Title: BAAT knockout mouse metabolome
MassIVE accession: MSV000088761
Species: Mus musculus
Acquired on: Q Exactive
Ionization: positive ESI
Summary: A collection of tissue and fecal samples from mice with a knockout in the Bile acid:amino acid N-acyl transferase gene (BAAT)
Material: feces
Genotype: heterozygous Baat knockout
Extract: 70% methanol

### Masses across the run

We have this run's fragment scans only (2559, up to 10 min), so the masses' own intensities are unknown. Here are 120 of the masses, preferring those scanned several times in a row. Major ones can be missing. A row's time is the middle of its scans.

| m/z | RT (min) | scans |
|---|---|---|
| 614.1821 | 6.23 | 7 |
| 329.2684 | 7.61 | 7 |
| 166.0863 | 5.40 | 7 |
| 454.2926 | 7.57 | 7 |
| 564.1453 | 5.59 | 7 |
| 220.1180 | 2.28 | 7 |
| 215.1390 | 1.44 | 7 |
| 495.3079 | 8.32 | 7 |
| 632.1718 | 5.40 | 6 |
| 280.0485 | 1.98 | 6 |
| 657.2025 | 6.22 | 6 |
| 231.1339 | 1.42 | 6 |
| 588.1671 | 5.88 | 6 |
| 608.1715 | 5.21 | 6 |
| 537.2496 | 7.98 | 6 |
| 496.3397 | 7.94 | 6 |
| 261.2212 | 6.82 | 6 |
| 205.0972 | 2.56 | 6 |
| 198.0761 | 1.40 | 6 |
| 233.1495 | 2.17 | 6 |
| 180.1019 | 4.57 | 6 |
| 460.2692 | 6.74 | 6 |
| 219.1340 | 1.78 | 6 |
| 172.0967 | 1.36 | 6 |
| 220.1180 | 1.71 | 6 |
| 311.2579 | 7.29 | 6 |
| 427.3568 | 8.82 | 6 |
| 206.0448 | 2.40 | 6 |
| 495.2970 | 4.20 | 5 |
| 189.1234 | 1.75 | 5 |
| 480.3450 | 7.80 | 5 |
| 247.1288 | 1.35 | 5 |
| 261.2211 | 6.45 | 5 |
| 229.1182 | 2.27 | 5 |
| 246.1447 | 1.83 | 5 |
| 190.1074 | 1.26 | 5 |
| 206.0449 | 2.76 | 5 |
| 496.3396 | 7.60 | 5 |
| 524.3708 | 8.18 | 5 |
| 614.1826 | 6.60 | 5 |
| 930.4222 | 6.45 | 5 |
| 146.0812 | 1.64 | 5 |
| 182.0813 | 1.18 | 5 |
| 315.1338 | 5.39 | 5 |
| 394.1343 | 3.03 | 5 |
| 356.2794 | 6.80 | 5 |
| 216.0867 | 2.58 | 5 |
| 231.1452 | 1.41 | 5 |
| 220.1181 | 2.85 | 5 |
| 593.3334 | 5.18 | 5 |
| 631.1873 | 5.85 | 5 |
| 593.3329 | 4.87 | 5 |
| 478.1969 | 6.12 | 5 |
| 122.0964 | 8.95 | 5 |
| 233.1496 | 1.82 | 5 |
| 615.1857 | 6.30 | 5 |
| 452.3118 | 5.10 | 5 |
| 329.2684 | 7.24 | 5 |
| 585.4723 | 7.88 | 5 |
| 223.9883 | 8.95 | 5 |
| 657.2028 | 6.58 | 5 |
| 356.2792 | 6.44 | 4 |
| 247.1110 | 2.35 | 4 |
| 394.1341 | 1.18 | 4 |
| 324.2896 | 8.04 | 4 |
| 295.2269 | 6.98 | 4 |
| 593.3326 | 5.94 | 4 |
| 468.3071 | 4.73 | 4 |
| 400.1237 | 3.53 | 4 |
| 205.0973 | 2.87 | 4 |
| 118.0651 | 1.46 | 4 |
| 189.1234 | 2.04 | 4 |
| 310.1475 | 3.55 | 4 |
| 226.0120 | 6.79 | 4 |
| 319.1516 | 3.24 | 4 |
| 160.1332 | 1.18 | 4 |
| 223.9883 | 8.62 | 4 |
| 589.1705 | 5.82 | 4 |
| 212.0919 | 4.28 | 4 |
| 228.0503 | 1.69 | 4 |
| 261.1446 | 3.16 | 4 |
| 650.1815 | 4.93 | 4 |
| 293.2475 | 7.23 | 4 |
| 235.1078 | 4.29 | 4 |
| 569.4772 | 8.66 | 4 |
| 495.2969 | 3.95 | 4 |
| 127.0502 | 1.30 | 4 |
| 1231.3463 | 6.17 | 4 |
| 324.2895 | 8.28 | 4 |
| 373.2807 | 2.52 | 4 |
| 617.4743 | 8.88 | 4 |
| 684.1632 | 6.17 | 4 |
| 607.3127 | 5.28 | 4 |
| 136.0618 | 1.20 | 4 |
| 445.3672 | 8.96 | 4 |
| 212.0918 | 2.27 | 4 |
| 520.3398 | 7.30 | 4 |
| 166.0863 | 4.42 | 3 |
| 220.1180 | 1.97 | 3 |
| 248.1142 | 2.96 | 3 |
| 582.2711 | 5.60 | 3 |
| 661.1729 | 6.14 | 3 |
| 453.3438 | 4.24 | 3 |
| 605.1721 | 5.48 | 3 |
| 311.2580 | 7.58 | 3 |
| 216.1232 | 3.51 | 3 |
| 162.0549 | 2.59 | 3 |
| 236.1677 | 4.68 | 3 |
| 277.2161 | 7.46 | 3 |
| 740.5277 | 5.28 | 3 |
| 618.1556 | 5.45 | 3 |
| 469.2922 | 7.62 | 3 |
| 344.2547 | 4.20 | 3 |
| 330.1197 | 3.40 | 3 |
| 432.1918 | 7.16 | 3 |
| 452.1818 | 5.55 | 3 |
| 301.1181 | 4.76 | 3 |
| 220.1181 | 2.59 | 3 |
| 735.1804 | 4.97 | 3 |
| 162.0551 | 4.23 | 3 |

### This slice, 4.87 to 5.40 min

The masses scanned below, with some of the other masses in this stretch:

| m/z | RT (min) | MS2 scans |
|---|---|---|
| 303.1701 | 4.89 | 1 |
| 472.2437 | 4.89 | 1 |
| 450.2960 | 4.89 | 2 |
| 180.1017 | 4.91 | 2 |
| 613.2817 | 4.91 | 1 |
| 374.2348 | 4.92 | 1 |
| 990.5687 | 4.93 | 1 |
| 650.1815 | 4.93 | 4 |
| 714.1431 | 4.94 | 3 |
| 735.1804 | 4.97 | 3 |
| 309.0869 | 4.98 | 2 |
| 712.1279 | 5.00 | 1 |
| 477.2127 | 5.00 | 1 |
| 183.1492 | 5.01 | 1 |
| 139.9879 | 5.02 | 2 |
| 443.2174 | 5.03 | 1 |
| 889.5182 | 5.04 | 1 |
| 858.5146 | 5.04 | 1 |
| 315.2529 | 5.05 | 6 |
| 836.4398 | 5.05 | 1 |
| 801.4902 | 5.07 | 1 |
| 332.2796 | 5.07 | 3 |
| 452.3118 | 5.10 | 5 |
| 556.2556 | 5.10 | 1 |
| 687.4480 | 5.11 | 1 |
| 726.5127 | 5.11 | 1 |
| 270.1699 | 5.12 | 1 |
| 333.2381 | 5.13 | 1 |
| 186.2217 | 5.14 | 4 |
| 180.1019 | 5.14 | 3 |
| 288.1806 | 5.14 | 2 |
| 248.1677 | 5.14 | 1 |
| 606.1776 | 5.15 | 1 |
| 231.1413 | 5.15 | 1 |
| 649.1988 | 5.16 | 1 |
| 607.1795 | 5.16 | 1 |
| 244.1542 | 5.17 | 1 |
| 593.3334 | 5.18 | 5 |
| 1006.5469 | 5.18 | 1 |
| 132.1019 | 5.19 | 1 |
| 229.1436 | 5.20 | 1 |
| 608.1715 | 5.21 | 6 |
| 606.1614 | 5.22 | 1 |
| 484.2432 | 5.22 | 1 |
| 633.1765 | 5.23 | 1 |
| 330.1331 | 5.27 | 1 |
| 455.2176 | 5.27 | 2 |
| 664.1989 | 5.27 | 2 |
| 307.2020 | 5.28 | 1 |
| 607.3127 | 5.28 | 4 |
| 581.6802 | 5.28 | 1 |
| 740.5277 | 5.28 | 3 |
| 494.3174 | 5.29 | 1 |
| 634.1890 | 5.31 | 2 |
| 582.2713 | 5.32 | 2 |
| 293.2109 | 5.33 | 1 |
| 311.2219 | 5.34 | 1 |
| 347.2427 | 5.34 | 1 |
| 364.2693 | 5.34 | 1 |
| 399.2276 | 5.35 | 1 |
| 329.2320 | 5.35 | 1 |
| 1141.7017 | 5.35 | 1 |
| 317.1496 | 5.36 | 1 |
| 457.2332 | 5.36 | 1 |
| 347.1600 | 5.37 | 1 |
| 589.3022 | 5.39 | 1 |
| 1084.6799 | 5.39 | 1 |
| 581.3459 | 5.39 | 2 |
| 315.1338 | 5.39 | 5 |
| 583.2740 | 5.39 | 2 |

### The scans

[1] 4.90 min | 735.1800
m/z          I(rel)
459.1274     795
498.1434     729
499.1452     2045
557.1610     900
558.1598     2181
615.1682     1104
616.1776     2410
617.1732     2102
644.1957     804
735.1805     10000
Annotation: No confident formula. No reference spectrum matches.

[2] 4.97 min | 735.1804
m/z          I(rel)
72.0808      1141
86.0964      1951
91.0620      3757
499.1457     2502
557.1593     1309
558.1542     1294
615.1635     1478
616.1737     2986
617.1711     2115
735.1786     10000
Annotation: Fragments with one fitting formula: 86.0964 C5H12N+, 72.0808 C4H10N+. No confident formula. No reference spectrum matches.

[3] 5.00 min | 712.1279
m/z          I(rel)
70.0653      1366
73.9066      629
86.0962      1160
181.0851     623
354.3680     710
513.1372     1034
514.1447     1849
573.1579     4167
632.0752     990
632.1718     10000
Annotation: Losses from the precursor: SO3 to 632.1718. Fragments with one fitting formula: 86.0962 C5H12N+, 70.0653 C4H8N+. No confident formula. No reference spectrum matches.

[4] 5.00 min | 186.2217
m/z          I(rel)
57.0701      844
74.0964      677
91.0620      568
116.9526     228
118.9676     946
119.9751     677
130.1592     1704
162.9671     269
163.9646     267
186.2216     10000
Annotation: Composition C12H28N+; not identified further. This scan alone may not settle the call.
Peak formulas, by exact mass:
186.2216: precursor
130.1592: C8H20N+ (C4H8 lost)
74.0964: C4H12N+
57.0701: C4H9+

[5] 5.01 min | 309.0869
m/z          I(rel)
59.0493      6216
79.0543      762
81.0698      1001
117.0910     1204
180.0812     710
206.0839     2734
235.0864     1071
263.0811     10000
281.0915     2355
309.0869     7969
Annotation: [M+H]+ of C17H12N2O4, probably Flazin, O=C(O)c1cc2c([nH]c3ccccc32)c(-c2ccc(CO)o2)n1.
Peak formulas, by exact mass:
309.0869: precursor
281.0915: C16H13N2O3+ (CO lost)
263.0811: C16H11N2O2+ (CH2O2 lost)
235.0864: C15H11N2O+ (C2H2O3 lost)
206.0839: C14H10N2+•
180.0812: C13H10N+
79.0543: C6H7+
Possible structures for C17H12N2O4 [M+H]+ (probability):
Flazin, O=C(O)c1cc2c([nH]c3ccccc32)c(-c2ccc(CO)o2)n1: 71%
other: 29%

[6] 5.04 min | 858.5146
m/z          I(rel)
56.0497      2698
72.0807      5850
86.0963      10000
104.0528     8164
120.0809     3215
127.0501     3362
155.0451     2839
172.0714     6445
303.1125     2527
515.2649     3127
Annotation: Fragments with one fitting formula: 172.0714 C6H10N3O3+, 155.0451 C6H7N2O3+, 127.0501 C5H7N2O2+, 120.0809 C8H10N+, 86.0963 C5H12N+, 72.0807 C4H10N+, 56.0497 C3H6N+. No confident formula. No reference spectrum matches.

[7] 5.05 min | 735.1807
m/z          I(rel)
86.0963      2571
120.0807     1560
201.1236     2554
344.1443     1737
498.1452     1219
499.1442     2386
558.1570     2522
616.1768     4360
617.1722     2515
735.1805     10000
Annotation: Fragments with one fitting formula: 120.0807 C8H10N+, 86.0963 C5H12N+. No confident formula. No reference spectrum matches.

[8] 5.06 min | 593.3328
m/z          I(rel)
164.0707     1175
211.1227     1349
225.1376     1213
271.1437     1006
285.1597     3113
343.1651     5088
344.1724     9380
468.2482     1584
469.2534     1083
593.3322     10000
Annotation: Ion C33H45N4O6+, likely [M+H]+ of C33H44N4O6; structure open.
Peak formulas, by exact mass:
593.3322: precursor
468.2482: C26H34N3O5+
344.1724: C19H24N2O4+•
343.1651: C19H23N2O4+
285.1597: C17H21N2O2+
271.1437: C16H19N2O2+
225.1376: C15H17N2+
211.1227: C14H15N2+
164.0707: C9H10NO2+
Possible structures for C33H44N4O6 [M+H]+ (probability):
CCC1=C(C)C(CC2=NC(=Cc3[nH]c(CC4NC(=O)C(C)C4CC)c(C)c3CCC(=O)O)C(CCC(=O)O)=C2C)NC1=O (in silico): 17%
other: 83%

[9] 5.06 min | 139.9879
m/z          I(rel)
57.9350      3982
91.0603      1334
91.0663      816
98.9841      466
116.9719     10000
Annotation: Likely inorganic or metal-containing ion.

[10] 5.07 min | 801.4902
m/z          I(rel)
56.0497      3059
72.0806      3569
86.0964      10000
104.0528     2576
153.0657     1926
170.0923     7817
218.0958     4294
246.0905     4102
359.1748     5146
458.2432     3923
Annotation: Fragments with one fitting formula: 170.0923 C7H12N3O2+, 153.0657 C7H9N2O2+, 86.0964 C5H12N+, 72.0806 C4H10N+, 56.0497 C3H6N+. No confident formula. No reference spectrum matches.

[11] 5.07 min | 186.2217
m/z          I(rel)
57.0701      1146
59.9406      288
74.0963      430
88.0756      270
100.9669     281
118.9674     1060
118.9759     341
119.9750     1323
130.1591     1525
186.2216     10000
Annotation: Composition C12H28N+; not identified further.

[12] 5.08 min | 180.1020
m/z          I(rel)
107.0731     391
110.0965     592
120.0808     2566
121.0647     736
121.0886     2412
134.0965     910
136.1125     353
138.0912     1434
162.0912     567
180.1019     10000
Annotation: Composition C10H14NO2+; not identified further. Possibly formed in the source.
Peak formulas, by exact mass:
180.1019: precursor
162.0912: C10H12NO+ (H2O lost)
138.0912: C8H12NO+ (C2H2O lost)
136.1125: C9H14N+ (CO2 lost)
134.0965: C9H12N+ (CH2O2 lost)
121.0886: C8H11N+•
121.0647: C8H9O+ (C2H5NO lost)
120.0808: C8H10N+ (C2H4O2 lost)
110.0965: C7H12N+ (C3H2O2 lost)
107.0731: C7H9N+•

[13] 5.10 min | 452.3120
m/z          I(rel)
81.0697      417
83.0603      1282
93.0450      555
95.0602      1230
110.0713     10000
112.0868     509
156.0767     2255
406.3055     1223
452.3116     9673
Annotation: Ion C24H42N3O5+, likely [M+H]+ of C24H41N3O5; structure open. Class: Carboxylic acids and derivatives.
Peak formulas, by exact mass:
452.3116: precursor
406.3055: C23H40N3O3+ (CH2O2 lost)
156.0767: C6H10N3O2+
112.0868: C5H10N3+
110.0713: C5H8N3+
95.0602: C5H7N2+
93.0450: C5H5N2+
83.0603: C4H7N2+
81.0697: C6H9+
Possible structures for C24H41N3O5 [M+H]+ (probability):
O=C(O)CCCCCCCCCCCCCCCCC(=O)NC(Cc1cnc[nH]1)C(=O)O (in silico): 9%
O=C(CCCCCCCC1OC1CCCCCCCCO)NC(Cc1cnc[nH]1)C(=O)O (in silico): 5%
other: 86%

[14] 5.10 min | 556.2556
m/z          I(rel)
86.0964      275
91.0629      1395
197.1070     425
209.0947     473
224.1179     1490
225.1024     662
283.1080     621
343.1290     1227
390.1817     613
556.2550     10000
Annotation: Fragments with one fitting formula: 86.0964 C5H12N+. No confident formula. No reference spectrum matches.

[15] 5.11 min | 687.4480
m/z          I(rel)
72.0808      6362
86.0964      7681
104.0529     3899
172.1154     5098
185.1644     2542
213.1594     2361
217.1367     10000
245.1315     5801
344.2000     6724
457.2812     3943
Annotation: Tentative composition C33H63N6O7S+.
Peak formulas, by exact mass:
217.1367: C10H21N2OS+
213.1594: C11H21N2O2+
185.1644: C10H21N2O+
172.1154: C9H18NS+
104.0529: C4H10NS+
86.0964: C5H12N+
72.0808: C4H10N+

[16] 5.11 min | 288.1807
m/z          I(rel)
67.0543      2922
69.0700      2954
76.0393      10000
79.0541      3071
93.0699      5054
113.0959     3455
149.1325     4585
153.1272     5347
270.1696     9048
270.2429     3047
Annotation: Composition C14H26NO5+; not identified further.
Peak formulas, by exact mass:
270.1696: C14H24NO4+ (H2O lost)
153.1272: C10H17O+
149.1325: C11H17+
113.0959: C7H13O+
93.0699: C7H9+
79.0541: C6H7+
76.0393: C2H6NO2+
69.0700: C5H9+
67.0543: C5H7+

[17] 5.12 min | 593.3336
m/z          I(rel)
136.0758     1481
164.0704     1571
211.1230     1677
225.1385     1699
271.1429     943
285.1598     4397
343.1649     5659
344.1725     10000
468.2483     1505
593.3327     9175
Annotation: Ion C33H45N4O6+, likely [M+H]+ of C33H44N4O6; structure open.
Peak formulas, by exact mass:
593.3327: precursor
468.2483: C26H34N3O5+
344.1725: C19H24N2O4+•
343.1649: C19H23N2O4+
285.1598: C17H21N2O2+
271.1429: C16H19N2O2+
225.1385: C15H17N2+
211.1230: C14H15N2+
164.0704: C9H10NO2+
136.0758: C8H10NO+
Possible structures for C33H44N4O6 [M+H]+ (probability):
CCC1=C(C)C(CC2=NC(=Cc3[nH]c(CC4NC(=O)C(C)C4CC)c(C)c3CCC(=O)O)C(CCC(=O)O)=C2C)NC1=O (in silico): 17%
other: 83%

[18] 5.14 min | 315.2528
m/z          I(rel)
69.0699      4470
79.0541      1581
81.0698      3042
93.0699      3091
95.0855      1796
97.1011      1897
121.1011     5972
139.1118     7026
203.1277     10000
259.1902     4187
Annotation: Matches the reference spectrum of Dibutyl sebacate. Formula C18H34O4, ion [M+H]+, structure CCCCOC(=O)CCCCCCCCC(=O)OCCCC.
Peak formulas, by exact mass:
259.1902: C14H27O4+ (*OC(=O)CCCCCCCCC(=O)OCCCC)
203.1277: C10H19O4+
139.1118: C9H15O+
121.1011: C9H13+
97.1011: C7H13+
95.0855: C7H11+
93.0699: C7H9+
81.0698: C6H9+
79.0541: C6H7+
69.0699: C5H9+

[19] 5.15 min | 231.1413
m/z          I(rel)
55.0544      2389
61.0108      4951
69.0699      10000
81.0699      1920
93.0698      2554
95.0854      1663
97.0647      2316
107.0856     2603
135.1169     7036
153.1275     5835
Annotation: Composition C12H23O2S+; not identified further.
Peak formulas, by exact mass:
153.1275: C10H17O+ (C2H6OS lost)
135.1169: C10H15+
107.0856: C8H11+
97.0647: C6H9O+
95.0854: C7H11+
93.0698: C7H9+
81.0699: C6H9+
69.0699: C5H9+
61.0108: C2H5S+
55.0544: C4H7+

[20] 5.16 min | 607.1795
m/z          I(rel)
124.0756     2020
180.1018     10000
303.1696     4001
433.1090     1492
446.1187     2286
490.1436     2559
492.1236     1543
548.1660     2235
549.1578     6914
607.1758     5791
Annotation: Fragments with one fitting formula: 124.0756 C7H10NO+. No confident formula. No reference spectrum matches.

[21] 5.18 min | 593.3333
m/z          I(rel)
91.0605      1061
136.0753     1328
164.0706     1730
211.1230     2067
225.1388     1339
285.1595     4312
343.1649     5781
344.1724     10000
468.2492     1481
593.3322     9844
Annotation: Ion C33H45N4O6+, likely [M+H]+ of C33H44N4O6; structure open. Class: Tetrapyrroles and derivatives.
Peak formulas, by exact mass:
593.3322: precursor
468.2492: C26H34N3O5+
344.1724: C19H24N2O4+•
343.1649: C19H23N2O4+
285.1595: C17H21N2O2+
225.1388: C15H17N2+
211.1230: C14H15N2+
164.0706: C9H10NO2+
136.0753: C8H10NO+
Possible structures for C33H44N4O6 [M+H]+ (probability):
CCC1=C(C)C(CC2=NC(=Cc3[nH]c(CC4NC(=O)C(C)C4CC)c(C)c3CCC(=O)O)C(CCC(=O)O)=C2C)NC1=O (in silico): 17%
other: 83%

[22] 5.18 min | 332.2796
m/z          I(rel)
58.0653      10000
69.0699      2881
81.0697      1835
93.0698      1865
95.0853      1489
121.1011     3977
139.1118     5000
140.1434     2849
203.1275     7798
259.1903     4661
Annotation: Composition C18H38NO4+; not identified further.
Peak formulas, by exact mass:
259.1903: C14H27O4+ (C4H11N lost)
203.1275: C10H19O4+
139.1118: C9H15O+
121.1011: C9H13+
95.0853: C7H11+
93.0698: C7H9+
81.0697: C6H9+
69.0699: C5H9+

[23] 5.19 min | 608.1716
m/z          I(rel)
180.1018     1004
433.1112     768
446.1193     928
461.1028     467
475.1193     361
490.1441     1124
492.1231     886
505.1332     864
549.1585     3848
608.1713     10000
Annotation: Losses from the precursor: C6H10O5 to 446.1193. Candidate ion formulas, none certain: C26H30N3O14+ 0.17. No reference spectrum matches.

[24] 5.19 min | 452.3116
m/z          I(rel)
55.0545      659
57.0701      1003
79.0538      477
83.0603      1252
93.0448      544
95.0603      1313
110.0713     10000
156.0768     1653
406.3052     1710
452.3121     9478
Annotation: Ion C24H42N3O5+, likely [M+H]+ of C24H41N3O5; structure open. Class: Carboxylic acids and derivatives.
Peak formulas, by exact mass:
452.3121: precursor
406.3052: C23H40N3O3+ (CH2O2 lost)
156.0768: C6H10N3O2+
110.0713: C5H8N3+
95.0603: C5H7N2+
93.0448: C5H5N2+
83.0603: C4H7N2+
79.0538: C6H7+
57.0701: C4H9+
55.0545: C4H7+
Possible structures for C24H41N3O5 [M+H]+ (probability):
O=C(O)CCCCCCCCCCCCCCCCC(=O)NC(Cc1cnc[nH]1)C(=O)O (in silico): 9%
O=C(CCCCCCCC1OC1CCCCCCCCO)NC(Cc1cnc[nH]1)C(=O)O (in silico): 5%
other: 86%

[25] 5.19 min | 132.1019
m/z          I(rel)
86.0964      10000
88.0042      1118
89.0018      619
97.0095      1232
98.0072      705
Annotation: Ion C6H14NO2+, likely [M+H]+ of C6H13NO2; structure open.
Peak formulas, by exact mass:
86.0964: C5H12N+ (CH2O2 lost)
Possible structures for C6H13NO2 [M+H]+ (probability):
Leucine, CC(C)CC(N)C(=O)O: 13%
Isoleucine, CCC(C)C(N)C(=O)O: 6%
Norleucine, CCCCC(N)C(=O)O: 4%
other: 77%

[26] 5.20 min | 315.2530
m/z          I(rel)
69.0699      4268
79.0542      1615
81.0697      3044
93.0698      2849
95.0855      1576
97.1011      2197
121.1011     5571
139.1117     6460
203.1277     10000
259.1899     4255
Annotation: Neutral formula C18H34O4 ([M+H]+); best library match Dibutyl sebacate, SMILES CCCCOC(=O)CCCCCCCCC(=O)OCCCC.
Peak formulas, by exact mass:
259.1899: C14H27O4+ (*OC(=O)CCCCCCCCC(=O)OCCCC)
203.1277: C10H19O4+
139.1117: C9H15O+
121.1011: C9H13+
97.1011: C7H13+
95.0855: C7H11+
93.0698: C7H9+
81.0697: C6H9+
79.0542: C6H7+
69.0699: C5H9+

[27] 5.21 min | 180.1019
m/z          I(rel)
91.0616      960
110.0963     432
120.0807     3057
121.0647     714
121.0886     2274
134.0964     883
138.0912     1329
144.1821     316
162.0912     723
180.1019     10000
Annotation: Composition C10H14NO2+; not identified further. Possibly formed in the source.
Peak formulas, by exact mass:
180.1019: precursor
162.0912: C10H12NO+ (H2O lost)
138.0912: C8H12NO+ (C2H2O lost)
134.0964: C9H12N+ (CH2O2 lost)
121.0886: C8H11N+•
121.0647: C8H9O+ (C2H5NO lost)
120.0807: C8H10N+ (C2H4O2 lost)
110.0963: C7H12N+ (C3H2O2 lost)

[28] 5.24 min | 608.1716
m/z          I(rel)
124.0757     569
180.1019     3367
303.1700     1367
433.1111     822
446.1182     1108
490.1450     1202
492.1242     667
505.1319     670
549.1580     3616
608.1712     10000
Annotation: Losses from the precursor: C6H10O5 to 446.1182. Fragments with one fitting formula: 124.0757 C7H10NO+. Candidate ion formulas, none certain: C26H30N3O14+ 0.41. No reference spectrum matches.

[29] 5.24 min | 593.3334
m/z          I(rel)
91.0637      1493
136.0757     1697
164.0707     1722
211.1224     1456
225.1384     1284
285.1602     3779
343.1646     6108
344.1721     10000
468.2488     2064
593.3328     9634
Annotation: Ion C33H45N4O6+, likely [M+H]+ of C33H44N4O6; structure open.
Peak formulas, by exact mass:
593.3328: precursor
468.2488: C26H34N3O5+
344.1721: C19H24N2O4+•
343.1646: C19H23N2O4+
285.1602: C17H21N2O2+
225.1384: C15H17N2+
211.1224: C14H15N2+
164.0707: C9H10NO2+
136.0757: C8H10NO+
Possible structures for C33H44N4O6 [M+H]+ (probability):
CCC1=C(C)C(CC2=NC(=Cc3[nH]c(CC4NC(=O)C(C)C4CC)c(C)c3CCC(=O)O)C(CCC(=O)O)=C2C)NC1=O (in silico): 17%
other: 83%

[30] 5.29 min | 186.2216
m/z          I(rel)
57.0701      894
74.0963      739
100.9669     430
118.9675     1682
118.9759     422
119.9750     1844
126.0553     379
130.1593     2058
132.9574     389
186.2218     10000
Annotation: Composition C12H28N+; not identified further.

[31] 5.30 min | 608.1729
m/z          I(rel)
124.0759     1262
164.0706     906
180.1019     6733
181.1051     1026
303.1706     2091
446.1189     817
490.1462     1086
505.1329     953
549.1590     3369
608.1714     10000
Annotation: Losses from the precursor: C6H10O5 to 446.1189. Fragments with one fitting formula: 124.0759 C7H10NO+. Candidate ion formulas, none certain: C26H30N3O14+ 0.17; C27H34N3O9S2+ 0.14. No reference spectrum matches.

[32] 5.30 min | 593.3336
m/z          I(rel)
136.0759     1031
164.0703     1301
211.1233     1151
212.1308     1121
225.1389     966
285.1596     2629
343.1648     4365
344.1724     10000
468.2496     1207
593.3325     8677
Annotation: Ion C33H45N4O6+, likely [M+H]+ of C33H44N4O6; structure open.
Peak formulas, by exact mass:
593.3325: precursor
468.2496: C26H34N3O5+
344.1724: C19H24N2O4+•
343.1648: C19H23N2O4+
285.1596: C17H21N2O2+
225.1389: C15H17N2+
212.1308: C14H16N2+•
211.1233: C14H15N2+
164.0703: C9H10NO2+
136.0759: C8H10NO+
Possible structures for C33H44N4O6 [M+H]+ (probability):
CCC1=C(C)C(CC2=NC(=Cc3[nH]c(CC4NC(=O)C(C)C4CC)c(C)c3CCC(=O)O)C(CCC(=O)O)=C2C)NC1=O (in silico): 17%
other: 83%

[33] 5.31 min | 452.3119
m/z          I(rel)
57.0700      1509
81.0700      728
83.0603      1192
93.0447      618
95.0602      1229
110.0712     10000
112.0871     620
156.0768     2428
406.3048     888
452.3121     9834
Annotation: Ion C24H42N3O5+, likely [M+H]+ of C24H41N3O5; structure open.
Peak formulas, by exact mass:
452.3121: precursor
406.3048: C23H40N3O3+ (CH2O2 lost)
156.0768: C6H10N3O2+
112.0871: C5H10N3+
110.0712: C5H8N3+
95.0602: C5H7N2+
93.0447: C5H5N2+
83.0603: C4H7N2+
81.0700: C6H9+
57.0700: C4H9+
Possible structures for C24H41N3O5 [M+H]+ (probability):
O=C(O)CCCCCCCCCCCCCCCCC(=O)NC(Cc1cnc[nH]1)C(=O)O (in silico): 9%
O=C(CCCCCCCC1OC1CCCCCCCCO)NC(Cc1cnc[nH]1)C(=O)O (in silico): 5%
other: 86%

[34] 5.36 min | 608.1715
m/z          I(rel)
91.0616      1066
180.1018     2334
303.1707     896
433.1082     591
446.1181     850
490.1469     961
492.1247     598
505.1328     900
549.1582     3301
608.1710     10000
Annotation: Losses from the precursor: C6H10O5 to 446.1181. No confident formula. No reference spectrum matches.

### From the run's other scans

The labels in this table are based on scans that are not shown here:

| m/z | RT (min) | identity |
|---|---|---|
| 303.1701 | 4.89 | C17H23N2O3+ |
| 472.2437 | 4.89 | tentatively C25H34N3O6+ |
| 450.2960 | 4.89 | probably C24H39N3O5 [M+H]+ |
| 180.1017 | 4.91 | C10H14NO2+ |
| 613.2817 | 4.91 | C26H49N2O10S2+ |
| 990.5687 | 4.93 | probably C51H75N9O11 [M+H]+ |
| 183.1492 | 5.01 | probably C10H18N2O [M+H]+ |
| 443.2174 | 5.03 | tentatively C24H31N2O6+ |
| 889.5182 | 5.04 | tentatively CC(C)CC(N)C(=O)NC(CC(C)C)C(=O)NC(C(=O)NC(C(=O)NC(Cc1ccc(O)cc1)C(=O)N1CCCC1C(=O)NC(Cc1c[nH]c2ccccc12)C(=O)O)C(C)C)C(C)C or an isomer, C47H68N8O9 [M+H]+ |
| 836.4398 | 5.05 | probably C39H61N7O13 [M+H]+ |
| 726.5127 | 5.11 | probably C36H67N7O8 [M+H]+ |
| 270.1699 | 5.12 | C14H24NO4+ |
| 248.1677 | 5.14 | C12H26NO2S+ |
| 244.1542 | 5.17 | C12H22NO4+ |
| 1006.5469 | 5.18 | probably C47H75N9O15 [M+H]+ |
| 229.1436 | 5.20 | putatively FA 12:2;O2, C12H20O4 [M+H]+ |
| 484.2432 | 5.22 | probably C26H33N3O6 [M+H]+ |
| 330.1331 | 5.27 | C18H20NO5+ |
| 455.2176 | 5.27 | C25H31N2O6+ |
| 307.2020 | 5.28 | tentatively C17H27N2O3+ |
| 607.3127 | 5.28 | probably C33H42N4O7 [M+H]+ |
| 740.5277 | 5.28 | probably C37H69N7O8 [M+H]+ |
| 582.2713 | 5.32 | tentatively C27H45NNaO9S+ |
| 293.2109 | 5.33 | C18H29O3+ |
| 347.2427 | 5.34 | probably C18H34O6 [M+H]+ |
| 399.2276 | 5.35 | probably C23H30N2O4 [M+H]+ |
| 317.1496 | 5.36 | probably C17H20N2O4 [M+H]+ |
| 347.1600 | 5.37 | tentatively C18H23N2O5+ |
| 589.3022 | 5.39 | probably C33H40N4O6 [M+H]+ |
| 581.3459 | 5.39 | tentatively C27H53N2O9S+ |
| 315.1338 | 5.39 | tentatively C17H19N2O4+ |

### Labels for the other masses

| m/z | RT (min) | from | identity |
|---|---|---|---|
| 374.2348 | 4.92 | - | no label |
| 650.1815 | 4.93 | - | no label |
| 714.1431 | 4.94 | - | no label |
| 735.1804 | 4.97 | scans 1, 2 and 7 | no label |
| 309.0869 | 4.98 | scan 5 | likely Flazin, C17H12N2O4 [M+H]+ |
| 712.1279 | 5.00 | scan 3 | no label |
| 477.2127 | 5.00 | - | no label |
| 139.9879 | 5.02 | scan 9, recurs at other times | probably an inorganic or metal-containing ion (perhaps background, or a peak's tail) |
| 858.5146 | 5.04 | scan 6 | no label |
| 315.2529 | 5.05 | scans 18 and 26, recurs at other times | putatively Dibutyl sebacate, C18H34O4 [M+H]+, usually a lab contaminant (perhaps background, or a peak's tail) |
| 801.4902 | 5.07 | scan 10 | no label |
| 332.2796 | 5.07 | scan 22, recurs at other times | C18H38NO4+ (perhaps background, or a peak's tail) |
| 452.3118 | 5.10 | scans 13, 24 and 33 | probably C24H41N3O5 [M+H]+ |
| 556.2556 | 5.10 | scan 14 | no label |
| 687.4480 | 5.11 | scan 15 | tentatively C33H63N6O7S+ |
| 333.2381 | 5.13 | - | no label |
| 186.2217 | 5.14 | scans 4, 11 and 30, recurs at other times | probably C12H28N+ (perhaps background, or a peak's tail) |
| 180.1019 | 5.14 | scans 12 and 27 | C10H14NO2+ |
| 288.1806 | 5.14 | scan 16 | C14H26NO5+ |
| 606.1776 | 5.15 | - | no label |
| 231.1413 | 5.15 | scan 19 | C12H23O2S+ |
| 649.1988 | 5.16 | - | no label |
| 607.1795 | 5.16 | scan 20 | no label |
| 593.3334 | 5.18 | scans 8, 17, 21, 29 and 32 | probably C33H44N4O6 [M+H]+ |
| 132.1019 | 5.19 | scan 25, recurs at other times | probably C6H13NO2 [M+H]+ (perhaps background, or a peak's tail) |
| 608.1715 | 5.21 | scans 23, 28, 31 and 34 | no label |
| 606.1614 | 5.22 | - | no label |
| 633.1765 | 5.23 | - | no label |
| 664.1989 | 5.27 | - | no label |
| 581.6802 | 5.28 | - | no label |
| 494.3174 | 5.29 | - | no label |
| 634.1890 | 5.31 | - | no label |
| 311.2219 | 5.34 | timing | probably [M+H-2H2O]+ of the molecule that gives 347.2427 (C18H34O6) |
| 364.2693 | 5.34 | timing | probably [M+NH4]+ of the molecule that gives 347.2427 (C18H34O6) |
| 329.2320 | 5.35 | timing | probably [M+H-H2O]+ of the molecule that gives 347.2427 (C18H34O6) |
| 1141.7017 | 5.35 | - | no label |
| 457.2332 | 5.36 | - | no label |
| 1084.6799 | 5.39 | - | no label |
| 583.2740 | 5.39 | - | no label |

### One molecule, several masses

- At 5.34 min, 4 masses probably come from one molecule, C18H34O6: 347.2427 [M+H]+, 364.2693 [M+NH4]+, 329.2320 [M+H-H2O]+ and 311.2219 [M+H-2H2O]+.